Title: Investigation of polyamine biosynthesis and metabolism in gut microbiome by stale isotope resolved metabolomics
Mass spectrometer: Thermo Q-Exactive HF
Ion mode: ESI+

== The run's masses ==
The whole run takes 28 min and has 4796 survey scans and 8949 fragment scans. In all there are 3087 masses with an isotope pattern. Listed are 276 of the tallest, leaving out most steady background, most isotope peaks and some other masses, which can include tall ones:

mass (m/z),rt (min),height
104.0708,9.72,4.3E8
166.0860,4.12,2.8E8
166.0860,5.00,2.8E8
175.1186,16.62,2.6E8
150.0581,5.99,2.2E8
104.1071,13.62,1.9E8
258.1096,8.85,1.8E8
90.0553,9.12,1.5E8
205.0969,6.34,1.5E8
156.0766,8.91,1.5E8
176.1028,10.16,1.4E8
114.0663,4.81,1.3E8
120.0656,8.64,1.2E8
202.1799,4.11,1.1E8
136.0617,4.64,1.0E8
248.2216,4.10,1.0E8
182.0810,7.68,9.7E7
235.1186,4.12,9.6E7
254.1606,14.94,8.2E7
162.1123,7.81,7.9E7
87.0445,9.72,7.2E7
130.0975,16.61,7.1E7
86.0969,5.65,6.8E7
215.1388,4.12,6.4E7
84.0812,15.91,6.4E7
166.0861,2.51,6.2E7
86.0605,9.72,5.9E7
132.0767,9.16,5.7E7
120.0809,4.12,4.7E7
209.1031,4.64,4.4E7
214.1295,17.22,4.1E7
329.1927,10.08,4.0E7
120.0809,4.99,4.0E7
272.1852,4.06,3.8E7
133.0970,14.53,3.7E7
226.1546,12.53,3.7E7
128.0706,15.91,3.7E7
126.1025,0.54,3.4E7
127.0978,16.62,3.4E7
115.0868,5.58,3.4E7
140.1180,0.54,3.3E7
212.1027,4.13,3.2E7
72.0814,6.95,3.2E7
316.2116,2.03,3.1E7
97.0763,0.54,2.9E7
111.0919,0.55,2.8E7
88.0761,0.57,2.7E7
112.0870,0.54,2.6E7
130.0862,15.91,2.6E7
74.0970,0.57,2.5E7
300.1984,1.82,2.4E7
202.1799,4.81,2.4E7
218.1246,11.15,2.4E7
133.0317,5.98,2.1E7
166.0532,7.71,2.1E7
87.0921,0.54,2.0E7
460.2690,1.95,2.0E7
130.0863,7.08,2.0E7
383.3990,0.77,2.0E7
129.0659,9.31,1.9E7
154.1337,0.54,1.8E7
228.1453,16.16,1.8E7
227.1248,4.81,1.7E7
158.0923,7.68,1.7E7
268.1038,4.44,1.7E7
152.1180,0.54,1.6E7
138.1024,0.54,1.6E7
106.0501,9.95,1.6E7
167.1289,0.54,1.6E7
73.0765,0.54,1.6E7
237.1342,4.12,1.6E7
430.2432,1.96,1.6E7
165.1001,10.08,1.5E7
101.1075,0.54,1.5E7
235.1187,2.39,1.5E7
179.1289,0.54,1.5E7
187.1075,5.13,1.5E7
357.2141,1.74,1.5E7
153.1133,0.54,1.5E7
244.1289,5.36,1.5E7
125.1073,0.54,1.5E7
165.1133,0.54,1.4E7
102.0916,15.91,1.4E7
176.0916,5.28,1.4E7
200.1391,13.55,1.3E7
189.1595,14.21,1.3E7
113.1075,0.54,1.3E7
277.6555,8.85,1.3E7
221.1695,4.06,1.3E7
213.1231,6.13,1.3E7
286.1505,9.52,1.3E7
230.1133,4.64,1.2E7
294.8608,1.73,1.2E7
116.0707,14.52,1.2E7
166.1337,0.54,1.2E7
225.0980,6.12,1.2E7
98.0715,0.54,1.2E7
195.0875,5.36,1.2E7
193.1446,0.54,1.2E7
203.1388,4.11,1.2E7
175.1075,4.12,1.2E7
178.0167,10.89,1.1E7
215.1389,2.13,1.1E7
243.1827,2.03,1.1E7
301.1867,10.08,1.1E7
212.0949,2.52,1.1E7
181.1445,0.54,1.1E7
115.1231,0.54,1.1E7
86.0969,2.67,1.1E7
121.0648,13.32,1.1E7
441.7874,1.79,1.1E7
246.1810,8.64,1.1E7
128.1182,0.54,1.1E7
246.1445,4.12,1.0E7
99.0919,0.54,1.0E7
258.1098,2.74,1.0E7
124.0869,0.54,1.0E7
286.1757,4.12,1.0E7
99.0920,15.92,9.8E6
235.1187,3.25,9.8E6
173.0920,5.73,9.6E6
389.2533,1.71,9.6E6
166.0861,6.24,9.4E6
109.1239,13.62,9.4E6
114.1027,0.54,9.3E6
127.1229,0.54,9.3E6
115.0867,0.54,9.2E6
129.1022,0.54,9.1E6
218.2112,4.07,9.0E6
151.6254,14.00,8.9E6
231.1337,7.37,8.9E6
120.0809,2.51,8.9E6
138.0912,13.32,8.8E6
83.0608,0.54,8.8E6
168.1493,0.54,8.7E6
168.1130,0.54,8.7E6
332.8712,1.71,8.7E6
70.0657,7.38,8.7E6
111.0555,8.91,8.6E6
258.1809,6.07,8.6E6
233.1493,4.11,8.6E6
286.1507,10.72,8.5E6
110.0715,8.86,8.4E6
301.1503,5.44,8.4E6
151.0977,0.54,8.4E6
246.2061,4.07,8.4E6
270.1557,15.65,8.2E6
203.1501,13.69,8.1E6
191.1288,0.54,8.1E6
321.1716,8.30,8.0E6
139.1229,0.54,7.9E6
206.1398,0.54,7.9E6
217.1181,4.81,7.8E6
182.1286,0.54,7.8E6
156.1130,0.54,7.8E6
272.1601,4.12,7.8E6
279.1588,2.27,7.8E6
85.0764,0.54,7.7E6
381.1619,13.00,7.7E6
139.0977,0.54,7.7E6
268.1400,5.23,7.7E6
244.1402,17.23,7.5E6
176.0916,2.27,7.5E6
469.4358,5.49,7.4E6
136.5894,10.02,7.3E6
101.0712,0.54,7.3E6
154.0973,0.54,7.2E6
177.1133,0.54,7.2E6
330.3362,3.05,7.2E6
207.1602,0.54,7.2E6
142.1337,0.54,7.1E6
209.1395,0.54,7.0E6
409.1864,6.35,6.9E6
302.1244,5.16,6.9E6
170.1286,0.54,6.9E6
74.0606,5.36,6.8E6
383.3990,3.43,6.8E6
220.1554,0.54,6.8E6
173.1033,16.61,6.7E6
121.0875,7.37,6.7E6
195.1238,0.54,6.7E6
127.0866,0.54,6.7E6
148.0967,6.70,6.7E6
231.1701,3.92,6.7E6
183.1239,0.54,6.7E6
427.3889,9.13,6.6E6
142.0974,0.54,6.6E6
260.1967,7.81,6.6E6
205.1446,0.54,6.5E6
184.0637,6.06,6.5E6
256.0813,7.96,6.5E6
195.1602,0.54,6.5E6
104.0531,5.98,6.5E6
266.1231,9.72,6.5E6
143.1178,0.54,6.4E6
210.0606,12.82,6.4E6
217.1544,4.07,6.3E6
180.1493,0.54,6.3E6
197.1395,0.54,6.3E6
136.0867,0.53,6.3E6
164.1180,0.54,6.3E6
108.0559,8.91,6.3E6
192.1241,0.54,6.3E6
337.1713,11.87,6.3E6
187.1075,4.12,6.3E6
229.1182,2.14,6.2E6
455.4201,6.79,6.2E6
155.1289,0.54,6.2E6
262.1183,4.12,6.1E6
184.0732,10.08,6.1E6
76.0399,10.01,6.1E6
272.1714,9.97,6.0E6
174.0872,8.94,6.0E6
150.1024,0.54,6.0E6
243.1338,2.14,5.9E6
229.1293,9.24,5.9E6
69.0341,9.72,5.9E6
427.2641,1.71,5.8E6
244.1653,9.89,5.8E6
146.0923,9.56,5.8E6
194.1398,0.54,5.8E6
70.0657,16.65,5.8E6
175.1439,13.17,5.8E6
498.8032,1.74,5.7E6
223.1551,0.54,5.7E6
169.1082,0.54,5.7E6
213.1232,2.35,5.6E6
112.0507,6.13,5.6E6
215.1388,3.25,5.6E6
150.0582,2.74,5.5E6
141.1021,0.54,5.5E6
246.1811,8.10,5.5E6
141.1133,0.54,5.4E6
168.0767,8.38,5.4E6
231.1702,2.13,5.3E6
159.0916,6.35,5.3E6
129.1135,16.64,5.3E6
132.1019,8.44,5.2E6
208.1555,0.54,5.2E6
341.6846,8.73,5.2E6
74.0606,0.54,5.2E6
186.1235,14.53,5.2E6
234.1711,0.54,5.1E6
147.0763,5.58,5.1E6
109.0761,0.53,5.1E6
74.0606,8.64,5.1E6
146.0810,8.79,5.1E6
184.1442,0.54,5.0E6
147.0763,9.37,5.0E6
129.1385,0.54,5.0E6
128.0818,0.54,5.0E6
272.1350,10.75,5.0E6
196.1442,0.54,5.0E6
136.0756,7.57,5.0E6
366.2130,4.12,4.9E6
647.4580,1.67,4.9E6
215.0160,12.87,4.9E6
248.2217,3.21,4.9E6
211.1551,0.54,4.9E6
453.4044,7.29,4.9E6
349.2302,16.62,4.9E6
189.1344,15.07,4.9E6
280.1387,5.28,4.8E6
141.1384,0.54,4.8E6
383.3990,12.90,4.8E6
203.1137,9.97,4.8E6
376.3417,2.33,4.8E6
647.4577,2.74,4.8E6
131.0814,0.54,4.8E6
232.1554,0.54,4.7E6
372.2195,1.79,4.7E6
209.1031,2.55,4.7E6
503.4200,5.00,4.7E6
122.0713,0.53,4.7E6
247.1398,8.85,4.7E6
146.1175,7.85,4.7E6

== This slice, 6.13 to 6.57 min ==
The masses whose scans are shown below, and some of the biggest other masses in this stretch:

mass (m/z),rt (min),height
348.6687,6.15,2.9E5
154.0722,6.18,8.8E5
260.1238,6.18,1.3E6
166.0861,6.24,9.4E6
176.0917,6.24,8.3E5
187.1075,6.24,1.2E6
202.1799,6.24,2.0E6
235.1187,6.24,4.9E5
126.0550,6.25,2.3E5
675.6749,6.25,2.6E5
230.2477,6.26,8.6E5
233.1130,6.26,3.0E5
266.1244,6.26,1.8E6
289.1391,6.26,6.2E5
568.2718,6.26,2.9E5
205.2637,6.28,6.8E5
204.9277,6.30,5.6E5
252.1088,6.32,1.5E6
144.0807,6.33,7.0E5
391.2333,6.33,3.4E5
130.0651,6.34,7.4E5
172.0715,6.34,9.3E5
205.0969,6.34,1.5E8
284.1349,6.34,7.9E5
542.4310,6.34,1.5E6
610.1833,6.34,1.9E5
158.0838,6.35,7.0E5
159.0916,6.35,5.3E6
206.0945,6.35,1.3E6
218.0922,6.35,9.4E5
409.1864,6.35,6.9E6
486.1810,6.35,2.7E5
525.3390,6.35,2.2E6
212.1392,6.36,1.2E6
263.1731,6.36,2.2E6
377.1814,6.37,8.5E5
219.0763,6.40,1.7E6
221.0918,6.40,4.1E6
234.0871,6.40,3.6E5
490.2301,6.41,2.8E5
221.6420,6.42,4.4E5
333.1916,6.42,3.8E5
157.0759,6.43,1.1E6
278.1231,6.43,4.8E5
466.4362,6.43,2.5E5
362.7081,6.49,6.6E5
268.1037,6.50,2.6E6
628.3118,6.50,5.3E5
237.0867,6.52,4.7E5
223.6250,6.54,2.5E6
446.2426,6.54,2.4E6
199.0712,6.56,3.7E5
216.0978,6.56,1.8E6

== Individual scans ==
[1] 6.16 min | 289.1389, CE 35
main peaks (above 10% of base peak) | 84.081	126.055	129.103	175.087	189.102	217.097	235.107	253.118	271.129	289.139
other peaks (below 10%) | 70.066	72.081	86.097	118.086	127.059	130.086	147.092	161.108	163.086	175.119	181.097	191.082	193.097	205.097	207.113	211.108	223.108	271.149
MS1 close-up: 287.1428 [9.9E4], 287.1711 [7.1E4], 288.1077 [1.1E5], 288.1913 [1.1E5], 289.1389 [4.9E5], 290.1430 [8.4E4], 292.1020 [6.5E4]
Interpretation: C12H21N2O6+; most likely C12H20N2O6 as [M+H]+. No structure assigned. Class: Diazines.
Peak assignments:
  70.066 = C4H8N+
  72.081 = C4H10N+
  84.081 = C5H10N+
  86.097 = C5H12N+
  118.086 = C5H12NO2+ (C7H9NO4 lost)
  126.055 = C6H8NO2+ (C6H13NO4 lost)
  129.103 = C6H13N2O+ (C6H8O5 lost)
  130.086 = C6H12NO2+ (C6H9NO4 lost)
  147.092 = C9H11N2+
  161.108 = C10H13N2+
  163.086 = C9H11N2O+
  175.087 = C10H11N2O+
  181.097 = C9H13N2O2+ (C3H8O4 lost)
  189.102 = C11H13N2O+
  191.082 = C10H11N2O2+
  193.097 = C10H13N2O2+
  205.097 = C11H13N2O2+
  207.113 = C11H15N2O2+
  211.108 = C10H15N2O3+ (C2H6O3 lost)
  217.097 = C12H13N2O2+
  223.108 = C11H15N2O3+
  235.107 = C12H15N2O3+ (3 H2O lost)
  253.118 = C12H17N2O4+ (2 H2O lost)
  271.129 = C12H19N2O5+ (H2O lost)
  289.139 = C12H21N2O6+ (precursor)
Chance of each structure for C12H20N2O6 [M+H]+:
  4-[6-(2,3,4-trihydroxybutyl)pyrazin-2-yl]butane-1,2,3-triol, OCC(O)C(O)Cc1cncc(CC(O)C(O)CO)n1 (0.09)
  4-[5-(2,3,4-trihydroxybutyl)pyrazin-2-yl]butane-1,2,3-triol, OCC(O)C(O)Cc1cnc(CC(O)C(O)CO)cn1 (in silico) (0.08)
  1-[5-(3,4-dihydroxybutyl)pyrazin-2-yl]butane-1,2,3,4-tetrol, OCC(O)CCc1cnc(C(O)C(O)C(O)CO)cn1 (0.04)
  something else (0.79)

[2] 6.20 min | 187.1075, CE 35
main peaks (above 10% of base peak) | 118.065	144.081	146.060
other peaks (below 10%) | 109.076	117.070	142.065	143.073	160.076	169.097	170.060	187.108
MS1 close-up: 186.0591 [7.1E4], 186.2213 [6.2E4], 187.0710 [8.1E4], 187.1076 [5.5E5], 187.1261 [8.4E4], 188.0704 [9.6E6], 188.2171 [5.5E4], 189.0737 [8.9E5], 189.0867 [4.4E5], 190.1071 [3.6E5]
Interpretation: Ion formula probably C8H15N2O3+. This scan alone may not settle the call. Much of the strong signal is not assigned to this ion.

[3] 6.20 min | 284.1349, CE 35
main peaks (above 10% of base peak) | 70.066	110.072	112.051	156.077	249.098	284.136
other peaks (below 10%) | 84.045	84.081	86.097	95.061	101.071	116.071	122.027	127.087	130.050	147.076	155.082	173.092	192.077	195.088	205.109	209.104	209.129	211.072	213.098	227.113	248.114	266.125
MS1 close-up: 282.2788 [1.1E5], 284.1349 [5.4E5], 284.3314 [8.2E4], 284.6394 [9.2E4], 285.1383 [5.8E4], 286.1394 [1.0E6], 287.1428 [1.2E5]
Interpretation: C11H18N5O4+; most likely C11H17N5O4 as [M+H]+. No structure assigned. Class: Carboxylic acids and derivatives.
Peak assignments:
  70.066 = C4H8N+
  101.071 = C4H9N2O+ (C7H9N3O3 lost)
  110.072 = C5H8N3+ (C6H10N2O4 lost)
  112.051 = C4H6N3O+ (C7H12N2O3 lost)
  116.071 = C5H10NO2+ (C6H8N4O2 lost)
  127.087 = C6H11N2O+ (C5H7N3O3 lost)
  147.076 = C5H11N2O3+ (C6H7N3O lost)
  155.082 = C7H11N2O2+ (C4H7N3O2 lost)
  156.077 = C6H10N3O2+ (C5H8N2O2 lost)
  173.092 = C7H13N2O3+ (C4H5N3O lost)
  192.077 = C9H10N3O2+ (C2H8N2O2 lost)
  209.104 = C9H13N4O2+ (C2H5NO2 lost)
  213.098 = C8H13N4O3+ (C3H5NO lost)
  249.098 = C11H13N4O3+ (H2O + NH3 lost)
  266.125 = C11H16N5O3+ (H2O lost)
  284.136 = C11H18N5O4+ (precursor)
Chance of each structure for C11H17N5O4 [M+H]+:
  Histidylglutamine, NC(=O)CCC(NC(=O)C(N)Cc1c[nH]cn1)C(=O)O (0.10)
  glutaminylhistidine, NC(=O)CCC(N)C(=O)NC(Cc1cnc[nH]1)C(=O)O (0.04)
  something else (0.86)

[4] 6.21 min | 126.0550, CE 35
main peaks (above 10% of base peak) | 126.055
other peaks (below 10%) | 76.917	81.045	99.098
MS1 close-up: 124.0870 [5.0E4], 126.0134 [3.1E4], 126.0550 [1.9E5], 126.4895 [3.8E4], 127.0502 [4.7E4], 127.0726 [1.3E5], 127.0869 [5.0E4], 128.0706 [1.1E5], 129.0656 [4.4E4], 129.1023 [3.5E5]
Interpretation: Ion formula probably C6H8NO2+.

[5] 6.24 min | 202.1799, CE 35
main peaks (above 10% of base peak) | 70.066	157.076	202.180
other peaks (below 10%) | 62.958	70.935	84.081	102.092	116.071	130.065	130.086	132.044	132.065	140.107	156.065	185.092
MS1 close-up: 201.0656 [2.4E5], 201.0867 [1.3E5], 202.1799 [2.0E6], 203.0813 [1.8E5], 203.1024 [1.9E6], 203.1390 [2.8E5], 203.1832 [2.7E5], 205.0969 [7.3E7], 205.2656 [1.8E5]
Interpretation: C11H24NO2+; most likely C11H23NO2 as [M+H]+. No structure assigned.
Peak assignments:
  70.066 = C4H8N+ (C7H16O2 lost)
  84.081 = C5H10N+ (C6H14O2 lost)
  102.092 = C5H12NO+ (C6H12O lost)
  140.107 = C8H14NO+
  202.180 = C11H24NO2+ (precursor)
Chance of each structure for C11H23NO2 [M+H]+:
  4-Hydroxy-1-(2-hydroxyethyl)-2,2,6,6-tetramethylpiperidine, CC1(C)CC(O)CC(C)(C)N1CCO (0.48)
  1-hydroxy-2,2,6-trimethyl-6-propylpiperidin-4-ol, CCCC1(C)CC(O)CC(C)(C)N1O (0.08)
  1-(2-hydroxyethyl)-2,2,5,5-tetramethylpiperidin-4-ol, CC1(C)CN(CCO)C(C)(C)CC1O (0.08)
  1-(2-hydroxyethyl)-2,2,5,6-tetramethylpiperidin-4-ol, CC1C(O)CC(C)(C)N(CCO)C1C (0.05)
  1-(1-hydroxyethyl)-2,2,6,6-tetramethylpiperidin-4-ol, CC(O)N1C(C)(C)CC(O)CC1(C)C (0.04)
  something else (0.27)

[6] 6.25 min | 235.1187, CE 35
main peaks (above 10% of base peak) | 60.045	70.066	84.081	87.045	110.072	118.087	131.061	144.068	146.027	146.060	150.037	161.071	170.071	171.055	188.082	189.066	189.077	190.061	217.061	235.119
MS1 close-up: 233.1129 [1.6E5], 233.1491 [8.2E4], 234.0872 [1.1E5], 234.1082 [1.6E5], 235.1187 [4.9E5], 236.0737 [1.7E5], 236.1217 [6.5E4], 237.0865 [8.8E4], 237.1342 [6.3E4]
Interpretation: Losses from the precursor: C2H7N to 190.061, C2H6O to 189.077. Fragments with one fitting formula: 131.061 C8H7N2+, 118.087 C5H12NO2+, 110.072 C5H8N3+, 87.045 C4H7O2+, 84.081 C5H10N+, 70.066 C4H8N+, 60.045 C2H6NO+. Commonly read as 110.072 (histidine immonium), 70.066 (proline immonium), though other structures fit.

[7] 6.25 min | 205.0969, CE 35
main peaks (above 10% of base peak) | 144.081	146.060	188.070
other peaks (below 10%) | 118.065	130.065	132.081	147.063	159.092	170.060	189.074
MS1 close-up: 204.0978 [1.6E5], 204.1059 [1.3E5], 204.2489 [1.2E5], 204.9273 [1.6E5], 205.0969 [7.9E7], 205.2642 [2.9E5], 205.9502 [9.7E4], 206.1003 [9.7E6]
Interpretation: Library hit: Tryptophan; C11H12N2O2; [M+H]+; NC(Cc1c[nH]c2ccccc12)C(=O)O. The isomer O=C(O)CNCc1c[nH]c2ccccc12 fits about as well. Belongs to Organoheterocyclic compounds / Indoles and derivatives.
Peak assignments:
  118.065 = C8H8N+ (C3H5NO2 lost)
  130.065 = C9H8N+ (C2H5NO2 lost)
  132.081 = C9H10N+ (C2H3NO2 lost)
  144.081 = C10H10N+ (CH3NO2 lost)
  146.060 = C9H8NO+ (C2H5NO lost)
  159.092 = C10H11N2+ (CH2O2 lost)
  170.060 = C11H8NO+ (H2O + NH3 lost)
  188.070 = C11H10NO2+ (NH3 lost)

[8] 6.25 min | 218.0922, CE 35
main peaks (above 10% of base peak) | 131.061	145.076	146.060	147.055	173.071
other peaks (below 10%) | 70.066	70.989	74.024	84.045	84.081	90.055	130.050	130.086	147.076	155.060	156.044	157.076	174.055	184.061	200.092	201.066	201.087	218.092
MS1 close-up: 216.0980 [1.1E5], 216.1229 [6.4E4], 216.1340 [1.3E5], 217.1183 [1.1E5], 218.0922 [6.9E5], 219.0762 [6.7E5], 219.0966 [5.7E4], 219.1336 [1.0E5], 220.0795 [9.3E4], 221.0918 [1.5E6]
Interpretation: C11H12N3O2+; most likely C11H11N3O2 as [M+H]+. No structure assigned.
Peak assignments:
  70.066 = C4H8N+ (C7H4N2O2 lost)
  131.061 = C8H7N2+ (C3H5NO2 lost)
  145.076 = C9H9N2+ (C2H3NO2 lost)
  146.060 = C9H8NO+ (C2H4N2O lost)
  147.055 = C8H7N2O+ (C3H5NO lost)
  157.076 = C10H9N2+ (CH3NO2 lost)
  173.071 = C10H9N2O+ (CH3NO lost)
  201.066 = C11H9N2O2+ (NH3 lost)
  218.092 = C11H12N3O2+ (precursor)
Chance of each structure for C11H11N3O2 [M+H]+:
  2-amino-3-quinazolin-4-ylpropanoic acid, NC(Cc1ncnc2ccccc12)C(=O)O (0.10)
  something else (0.90)

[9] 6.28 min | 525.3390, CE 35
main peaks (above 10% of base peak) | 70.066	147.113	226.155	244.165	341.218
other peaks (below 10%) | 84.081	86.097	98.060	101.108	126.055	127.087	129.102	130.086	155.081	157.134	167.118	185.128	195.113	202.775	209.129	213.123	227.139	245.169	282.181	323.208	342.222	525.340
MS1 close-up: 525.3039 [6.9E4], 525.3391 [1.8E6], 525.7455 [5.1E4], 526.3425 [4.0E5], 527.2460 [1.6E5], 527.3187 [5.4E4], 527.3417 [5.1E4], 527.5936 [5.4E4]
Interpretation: C25H45N6O6+; most likely C25H44N6O6 as [M+H]+. No structure assigned. Class: Polypeptides.
Peak assignments:
  70.066 = C4H8N+
  84.081 = C5H10N+
  86.097 = C5H12N+
  126.055 = C6H8NO2+
  129.102 = C6H13N2O+
  130.086 = C6H12NO2+
  147.113 = C6H15N2O2+
  157.134 = C8H17N2O+
  195.113 = C10H15N2O2+
  226.155 = C11H20N3O2+
  244.165 = C11H22N3O3+
  323.208 = C16H27N4O3+
  341.218 = C16H29N4O4+ (C9H16N2O2 lost)
  525.340 = C25H45N6O6+ (precursor)
Chance of each structure for C25H44N6O6 [M+H]+:
  CCC(C)C(NC(=O)C(C)N)C(=O)N1CCCC1C(=O)N1CCCC1C(=O)NC(CCCCN)C(=O)O (in silico) (0.15)
  CC(C)CC(NC(=O)C(C)N)C(=O)N1CCCC1C(=O)N1CCCC1C(=O)NC(CCCCN)C(=O)O (in silico) (0.09)
  something else (0.76)

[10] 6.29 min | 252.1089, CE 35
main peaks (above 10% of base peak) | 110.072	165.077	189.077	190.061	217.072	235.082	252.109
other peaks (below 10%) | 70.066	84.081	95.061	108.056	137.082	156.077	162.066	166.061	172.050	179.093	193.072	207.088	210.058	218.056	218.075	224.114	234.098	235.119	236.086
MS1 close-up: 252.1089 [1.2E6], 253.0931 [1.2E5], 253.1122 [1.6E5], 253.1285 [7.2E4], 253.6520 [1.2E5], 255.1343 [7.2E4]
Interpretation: C10H14N5O3+; most likely C10H13N5O3 as [M+H]+. No structure assigned. Class: Carboxylic acids and derivatives.
Peak assignments:
  110.072 = C5H8N3+ (C5H6N2O3 lost)
  165.077 = C7H9N4O+ (C3H5NO2 lost)
  189.077 = C9H9N4O+ (CH5NO2 lost)
  190.061 = C9H8N3O2+ (CH6N2O lost)
  193.072 = C8H9N4O2+ (C2H5NO lost)
  207.088 = C9H11N4O2+ (CH3NO lost)
  217.072 = C10H9N4O2+ (H2O + NH3 lost)
  235.082 = C10H11N4O3+ (NH3 lost)
  252.109 = C10H14N5O3+ (precursor)
Chance of each structure:
  NC(=O)CC1NC(=O)C(Cc2cnc[nH]2)NC1=O as [M+H]+ (in silico) (0.20)
  Asparaginyl-Histidine, NC(=O)CC(N)C(=O)NC(Cc1c[nH]cn1)C(=O)O as [M+H-H2O]+ (0.04)
  something else (0.76)

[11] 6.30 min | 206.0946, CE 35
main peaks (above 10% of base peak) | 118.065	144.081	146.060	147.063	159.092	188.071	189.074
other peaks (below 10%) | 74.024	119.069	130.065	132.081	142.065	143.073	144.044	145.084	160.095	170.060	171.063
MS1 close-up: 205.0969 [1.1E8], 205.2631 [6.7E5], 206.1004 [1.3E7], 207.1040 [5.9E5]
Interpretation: Fragments with one fitting formula: 144.081 C10H10N+, 132.081 C9H10N+, 118.065 C8H8N+. The spectrum may be mixed.

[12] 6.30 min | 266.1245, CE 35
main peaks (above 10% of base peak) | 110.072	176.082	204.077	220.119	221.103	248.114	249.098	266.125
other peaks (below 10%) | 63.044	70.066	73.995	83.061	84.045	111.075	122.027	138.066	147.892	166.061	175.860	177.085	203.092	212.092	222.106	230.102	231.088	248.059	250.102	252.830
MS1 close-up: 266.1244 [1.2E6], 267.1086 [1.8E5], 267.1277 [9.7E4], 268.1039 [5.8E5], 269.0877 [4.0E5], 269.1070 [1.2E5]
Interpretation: Elutes with scan 3, and the two masses fit one molecule, C11H17N5O4, as [M+H]+ there and [M+H-H2O]+ here. That would make the ion C11H16N5O3+.
Peak assignments:
  84.045 = C4H6NO+ (C7H10N4O2 lost)
  110.072 = C5H8N3+ (C6H8N2O3 lost)
  166.061 = C7H8N3O2+ (C4H8N2O lost)
  176.082 = C9H10N3O+ (C2H6N2O2 lost)
  204.077 = C10H10N3O2+ (CH6N2O lost)
  220.119 = C10H14N5O+ (CH2O2 lost)
  221.103 = C10H13N4O2+ (CH3NO lost)
  231.088 = C11H11N4O2+ (H2O + NH3 lost)
  248.114 = C11H14N5O2+ (H2O lost)
  249.098 = C11H13N4O3+ (NH3 lost)
  266.125 = C11H16N5O3+ (precursor)
Chance of each structure:
  NC(=O)CCC1NC(=O)C(Cc2cnc[nH]2)NC1=O as [M+H]+ (in silico) (0.19)
  glutaminylhistidine, NC(=O)CCC(N)C(=O)NC(Cc1cnc[nH]1)C(=O)O as [M+H-H2O]+ (0.04)
  something else (0.77)

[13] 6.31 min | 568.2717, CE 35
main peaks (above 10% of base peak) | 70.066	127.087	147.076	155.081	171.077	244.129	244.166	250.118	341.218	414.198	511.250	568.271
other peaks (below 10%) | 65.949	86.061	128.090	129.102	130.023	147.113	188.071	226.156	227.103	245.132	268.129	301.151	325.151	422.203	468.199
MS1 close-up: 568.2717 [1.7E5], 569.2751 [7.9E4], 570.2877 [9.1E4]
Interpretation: C24H38N7O9+; most likely C24H37N7O9 as [M+H]+. No structure assigned. Class: Polypeptides.
Peak assignments:
  70.066 = C4H8N+
  86.061 = C4H8NO+
  127.087 = C6H11N2O+
  147.076 = C5H11N2O3+
  147.113 = C6H15N2O2+
  155.081 = C7H11N2O2+
  171.077 = C7H11N2O3+
  226.156 = C11H20N3O2+
  227.103 = C10H15N2O4+
  244.129 = C10H18N3O4+
  244.166 = C11H22N3O3+
  250.118 = C12H16N3O3+
  414.198 = C17H28N5O7+ (C7H10N2O2 lost)
  511.250 = C22H35N6O8+ (C2H3NO lost)
  568.271 = C24H38N7O9+ (precursor)

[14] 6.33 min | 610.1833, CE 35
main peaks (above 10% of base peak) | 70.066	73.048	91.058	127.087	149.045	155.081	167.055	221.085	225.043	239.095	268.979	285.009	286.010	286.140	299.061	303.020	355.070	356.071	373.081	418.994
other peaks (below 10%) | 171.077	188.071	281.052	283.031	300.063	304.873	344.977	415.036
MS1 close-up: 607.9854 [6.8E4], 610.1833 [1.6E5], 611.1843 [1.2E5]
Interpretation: Likely siloxane background ion.

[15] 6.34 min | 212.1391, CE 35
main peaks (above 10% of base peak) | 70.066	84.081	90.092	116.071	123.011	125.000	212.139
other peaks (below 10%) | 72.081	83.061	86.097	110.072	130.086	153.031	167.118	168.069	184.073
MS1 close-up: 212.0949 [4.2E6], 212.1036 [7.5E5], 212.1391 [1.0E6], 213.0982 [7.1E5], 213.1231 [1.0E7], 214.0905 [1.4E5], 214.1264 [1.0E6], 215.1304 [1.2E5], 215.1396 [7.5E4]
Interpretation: C10H18N3O2+; most likely C10H17N3O2 as [M+H]+. No structure assigned. Class: Carboxylic acids and derivatives. The spectrum may be mixed.
Peak assignments:
  70.066 = C4H8N+ (C6H10N2O2 lost)
  72.081 = C4H10N+ (C6H8N2O2 lost)
  83.061 = C4H7N2+ (C6H11NO2 lost)
  84.081 = C5H10N+ (C5H8N2O2 lost)
  86.097 = C5H12N+ (C5H6N2O2 lost)
  90.092 = C4H12NO+ (C6H6N2O lost)
  110.072 = C5H8N3+ (C5H10O2 lost)
  116.071 = C5H10NO2+ (C5H8N2 lost)
  130.086 = C6H12NO2+ (C4H6N2 lost)
  167.118 = C9H15N2O+ (CH3NO lost)
  212.139 = C10H18N3O2+ (precursor)

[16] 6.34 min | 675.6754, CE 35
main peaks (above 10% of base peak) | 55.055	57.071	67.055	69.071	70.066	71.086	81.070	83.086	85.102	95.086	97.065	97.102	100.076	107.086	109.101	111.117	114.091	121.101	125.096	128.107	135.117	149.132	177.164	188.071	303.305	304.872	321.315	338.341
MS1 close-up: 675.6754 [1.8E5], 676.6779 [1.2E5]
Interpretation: The ion is C44H87N2O2+. Class: Fatty Acyls.
Peak assignments:
  55.055 = C4H7+
  57.071 = C4H9+
  67.055 = C5H7+
  69.071 = C5H9+
  70.066 = C4H8N+
  71.086 = C5H11+
  81.070 = C6H9+
  83.086 = C6H11+
  85.102 = C6H13+
  95.086 = C7H11+
  97.065 = C6H9O+
  97.102 = C7H13+
  100.076 = C5H10NO+
  107.086 = C8H11+
  109.101 = C8H13+
  111.117 = C8H15+
  114.091 = C6H12NO+
  121.101 = C9H13+
  125.096 = C8H13O+
  128.107 = C7H14NO+
  135.117 = C10H15+
  149.132 = C11H17+
  177.164 = C13H21+
  303.305 = C22H39+
  321.315 = C22H41O+

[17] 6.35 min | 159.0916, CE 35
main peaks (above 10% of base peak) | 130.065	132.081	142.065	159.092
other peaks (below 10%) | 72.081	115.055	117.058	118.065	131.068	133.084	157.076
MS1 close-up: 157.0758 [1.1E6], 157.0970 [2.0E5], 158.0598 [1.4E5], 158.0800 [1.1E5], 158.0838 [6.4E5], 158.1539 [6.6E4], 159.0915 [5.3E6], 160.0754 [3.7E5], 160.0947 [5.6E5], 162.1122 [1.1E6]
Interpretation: C10H11N2+; most likely C10H10N2 as [M+H]+. No structure assigned.
Peak assignments:
  118.065 = C8H8N+ (C2H3N lost)
  130.065 = C9H8N+ (CH3N lost)
  132.081 = C9H10N+ (HCN lost)
  142.065 = C10H8N+ (NH3 lost)
  159.092 = C10H11N2+ (precursor)
Chance of each structure for C10H10N2 [M+H]+:
  1,2,3,4-tetrahydropyrrolo[2,3-b]indole, c1ccc2c3c([nH]c2c1)NCC3 (0.15)
  something else (0.85)

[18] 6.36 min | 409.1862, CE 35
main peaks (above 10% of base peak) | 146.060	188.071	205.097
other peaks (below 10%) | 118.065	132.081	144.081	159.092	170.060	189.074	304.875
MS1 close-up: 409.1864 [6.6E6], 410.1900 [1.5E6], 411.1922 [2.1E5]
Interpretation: Appears at about the same time as scan 7, and the two masses fit one molecule, C11H12N2O2, as [M+H]+ there and [2M+H]+ here. That would make the ion C22H25N4O4+.
Peak assignments:
  146.060 = C9H8NO+
  159.092 = C10H11N2+
  188.071 = C11H10NO2+
  205.097 = C11H13N2O2+

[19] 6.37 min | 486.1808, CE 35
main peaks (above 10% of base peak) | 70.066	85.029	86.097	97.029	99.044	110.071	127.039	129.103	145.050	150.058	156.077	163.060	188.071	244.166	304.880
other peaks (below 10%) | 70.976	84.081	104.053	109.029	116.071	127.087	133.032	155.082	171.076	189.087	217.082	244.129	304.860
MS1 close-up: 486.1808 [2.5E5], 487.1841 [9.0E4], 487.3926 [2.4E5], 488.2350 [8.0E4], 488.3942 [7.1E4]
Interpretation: The ion is C18H32NO14+.
Peak assignments:
  85.029 = C4H5O2+
  97.029 = C5H5O2+
  99.044 = C5H7O2+
  109.029 = C6H5O2+
  127.039 = C6H7O3+
  145.050 = C6H9O4+
  163.060 = C6H11O5+
  188.071 = C11H10NO2+

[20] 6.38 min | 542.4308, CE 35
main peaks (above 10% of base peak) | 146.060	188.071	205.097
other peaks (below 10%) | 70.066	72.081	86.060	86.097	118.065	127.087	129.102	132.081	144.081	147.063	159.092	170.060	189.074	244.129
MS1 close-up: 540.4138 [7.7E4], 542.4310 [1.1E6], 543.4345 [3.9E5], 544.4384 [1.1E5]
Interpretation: C33H56N3O3+; most likely C33H52N2O3 as [M+NH4]+. No structure assigned. Class: Carboxylic acids and derivatives.
Peak assignments:
  146.060 = C9H8NO+
  188.071 = C11H10NO2+
  205.097 = C11H13N2O2+

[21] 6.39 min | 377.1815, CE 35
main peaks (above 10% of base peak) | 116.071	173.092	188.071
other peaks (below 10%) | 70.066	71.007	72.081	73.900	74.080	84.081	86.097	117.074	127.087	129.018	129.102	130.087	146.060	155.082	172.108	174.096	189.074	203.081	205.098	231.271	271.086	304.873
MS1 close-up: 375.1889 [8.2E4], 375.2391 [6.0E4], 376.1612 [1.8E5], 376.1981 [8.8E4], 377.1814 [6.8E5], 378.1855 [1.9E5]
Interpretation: Fragments with one fitting formula: 173.092 C7H13N2O3+, 127.087 C6H11N2O+, 116.071 C5H10NO2+, 70.066 C4H8N+. Tentative formulas, best first: C18H25N4O5+, score 0.45.

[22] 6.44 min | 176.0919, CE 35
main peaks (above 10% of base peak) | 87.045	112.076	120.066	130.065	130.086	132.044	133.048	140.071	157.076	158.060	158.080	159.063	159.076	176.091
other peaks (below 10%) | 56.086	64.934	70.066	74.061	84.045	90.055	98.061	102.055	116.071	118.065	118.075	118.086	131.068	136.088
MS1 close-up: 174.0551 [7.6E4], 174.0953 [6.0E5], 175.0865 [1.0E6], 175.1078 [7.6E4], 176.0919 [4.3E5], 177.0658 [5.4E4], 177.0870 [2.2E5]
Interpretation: C7H14NO4+; most likely C7H13NO4 as [M+H]+. No structure assigned. Much of the strong signal is not assigned to this ion.

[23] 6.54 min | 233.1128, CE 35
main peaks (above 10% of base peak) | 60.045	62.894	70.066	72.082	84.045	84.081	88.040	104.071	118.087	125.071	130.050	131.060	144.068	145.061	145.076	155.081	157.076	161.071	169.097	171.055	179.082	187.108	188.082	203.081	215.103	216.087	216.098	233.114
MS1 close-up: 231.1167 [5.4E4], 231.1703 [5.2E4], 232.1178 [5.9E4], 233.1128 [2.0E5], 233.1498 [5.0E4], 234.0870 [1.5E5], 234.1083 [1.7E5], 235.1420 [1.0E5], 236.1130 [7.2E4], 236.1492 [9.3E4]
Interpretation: C9H17N2O5+; most likely C9H16N2O5 as [M+H]+. No structure assigned.
Peak assignments:
  60.045 = C2H6NO+ (C7H11NO4 lost)
  70.066 = C4H8N+ (C5H9NO5 lost)
  72.082 = C4H10N+ (C5H7NO5 lost)
  84.045 = C4H6NO+ (C5H11NO4 lost)
  84.081 = C5H10N+ (C4H7NO5 lost)
  88.040 = C3H6NO2+ (C6H11NO3 lost)
  104.071 = C4H10NO2+ (C5H7NO3 lost)
  118.087 = C5H12NO2+ (C4H5NO3 lost)
  125.071 = C6H9N2O+ (C3H8O4 lost)
  130.050 = C5H8NO3+ (C4H9NO2 lost)
  131.060 = C8H7N2+
  144.068 = C9H8N2+•
  145.061 = C5H9N2O3+ (C4H8O2 lost)
  155.081 = C7H11N2O2+ (C2H6O3 lost)
  161.071 = C9H9N2O+
  169.097 = C8H13N2O2+ (CH2O2 + H2O lost)
  179.082 = C9H11N2O2+ (3 H2O lost)
  187.108 = C8H15N2O3+ (CH2O2 lost)
  215.103 = C9H15N2O4+ (H2O lost)
  216.087 = C9H14NO5+ (NH3 lost)
  233.114 = C9H17N2O5+ (precursor)

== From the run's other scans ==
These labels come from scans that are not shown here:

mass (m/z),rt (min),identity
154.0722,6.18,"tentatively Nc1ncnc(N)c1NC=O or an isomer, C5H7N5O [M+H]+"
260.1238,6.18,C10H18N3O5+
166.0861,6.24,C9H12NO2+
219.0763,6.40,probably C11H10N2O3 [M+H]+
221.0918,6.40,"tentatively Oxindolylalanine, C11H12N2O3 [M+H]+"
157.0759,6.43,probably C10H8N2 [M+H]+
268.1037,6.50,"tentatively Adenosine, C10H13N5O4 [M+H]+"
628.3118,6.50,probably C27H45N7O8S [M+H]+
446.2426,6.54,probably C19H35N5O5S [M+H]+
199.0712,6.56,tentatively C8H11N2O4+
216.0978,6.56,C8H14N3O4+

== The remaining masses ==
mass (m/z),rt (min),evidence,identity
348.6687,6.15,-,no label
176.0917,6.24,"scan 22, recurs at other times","probably C7H13NO4 [M+H]+ (the spectrum may be mixed) (perhaps background, or a peak's tail)"
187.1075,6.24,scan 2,tentatively C8H15N2O3+ (the spectrum may be mixed)
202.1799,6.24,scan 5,probably C11H23NO2 [M+H]+
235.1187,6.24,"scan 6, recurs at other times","no label (perhaps background, or a peak's tail)"
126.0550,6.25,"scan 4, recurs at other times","tentatively C6H8NO2+ (perhaps background, or a peak's tail)"
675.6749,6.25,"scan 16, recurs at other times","C44H87N2O2+ (perhaps background, or a peak's tail)"
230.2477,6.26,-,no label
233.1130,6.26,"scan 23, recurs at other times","probably C9H16N2O5 [M+H]+ (perhaps background, or a peak's tail)"
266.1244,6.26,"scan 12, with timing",probably [M+H-H2O]+ of the molecule that gives 284.1349 (C11H17N5O4)
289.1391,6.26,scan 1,probably C12H20N2O6 [M+H]+
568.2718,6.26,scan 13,probably C24H37N7O9 [M+H]+
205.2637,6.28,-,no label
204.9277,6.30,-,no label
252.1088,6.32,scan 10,probably C10H13N5O3 [M+H]+
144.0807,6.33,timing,probably an in-source fragment of the molecule that gives 205.0969 (putatively Tryptophan or an isomer)
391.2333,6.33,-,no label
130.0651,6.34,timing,probably an in-source fragment of the molecule that gives 159.0916 (C10H10N2)
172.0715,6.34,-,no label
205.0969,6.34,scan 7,"putatively Tryptophan or an isomer, C11H12N2O2 [M+H]+"
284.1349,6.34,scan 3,probably C11H17N5O4 [M+H]+
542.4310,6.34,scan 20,probably C33H52N2O3 [M+NH4]+
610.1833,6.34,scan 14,probably a siloxane background ion
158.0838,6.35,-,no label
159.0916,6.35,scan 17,probably C10H10N2 [M+H]+
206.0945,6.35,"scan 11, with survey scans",probably an isotope peak of 205.0969
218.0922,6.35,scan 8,probably C11H11N3O2 [M+H]+
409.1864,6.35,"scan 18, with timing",probably [2M+H]+ of the molecule that gives 205.0969 (putatively Tryptophan or an isomer)
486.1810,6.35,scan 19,C18H32NO14+
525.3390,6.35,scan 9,probably C25H44N6O6 [M+H]+
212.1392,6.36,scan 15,probably C10H17N3O2 [M+H]+ (the spectrum may be mixed)
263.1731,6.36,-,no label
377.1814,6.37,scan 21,no label
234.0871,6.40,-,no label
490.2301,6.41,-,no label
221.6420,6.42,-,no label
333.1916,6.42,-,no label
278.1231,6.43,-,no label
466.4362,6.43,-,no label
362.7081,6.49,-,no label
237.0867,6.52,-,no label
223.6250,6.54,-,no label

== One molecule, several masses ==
- At 6.34 min, 3 masses probably come from one molecule, putatively Tryptophan or an isomer (C11H12N2O2): 205.0969 [M+H]+, 409.1864 [2M+H]+ and 144.0807 fragment.
- At 6.34 min, 2 masses probably come from one molecule, C11H17N5O4: 284.1349 [M+H]+ and 266.1244 [M+H-H2O]+.
- At 6.35 min, 2 masses probably come from one molecule, C10H10N2: 159.0916 [M+H]+ and 130.0651 fragment.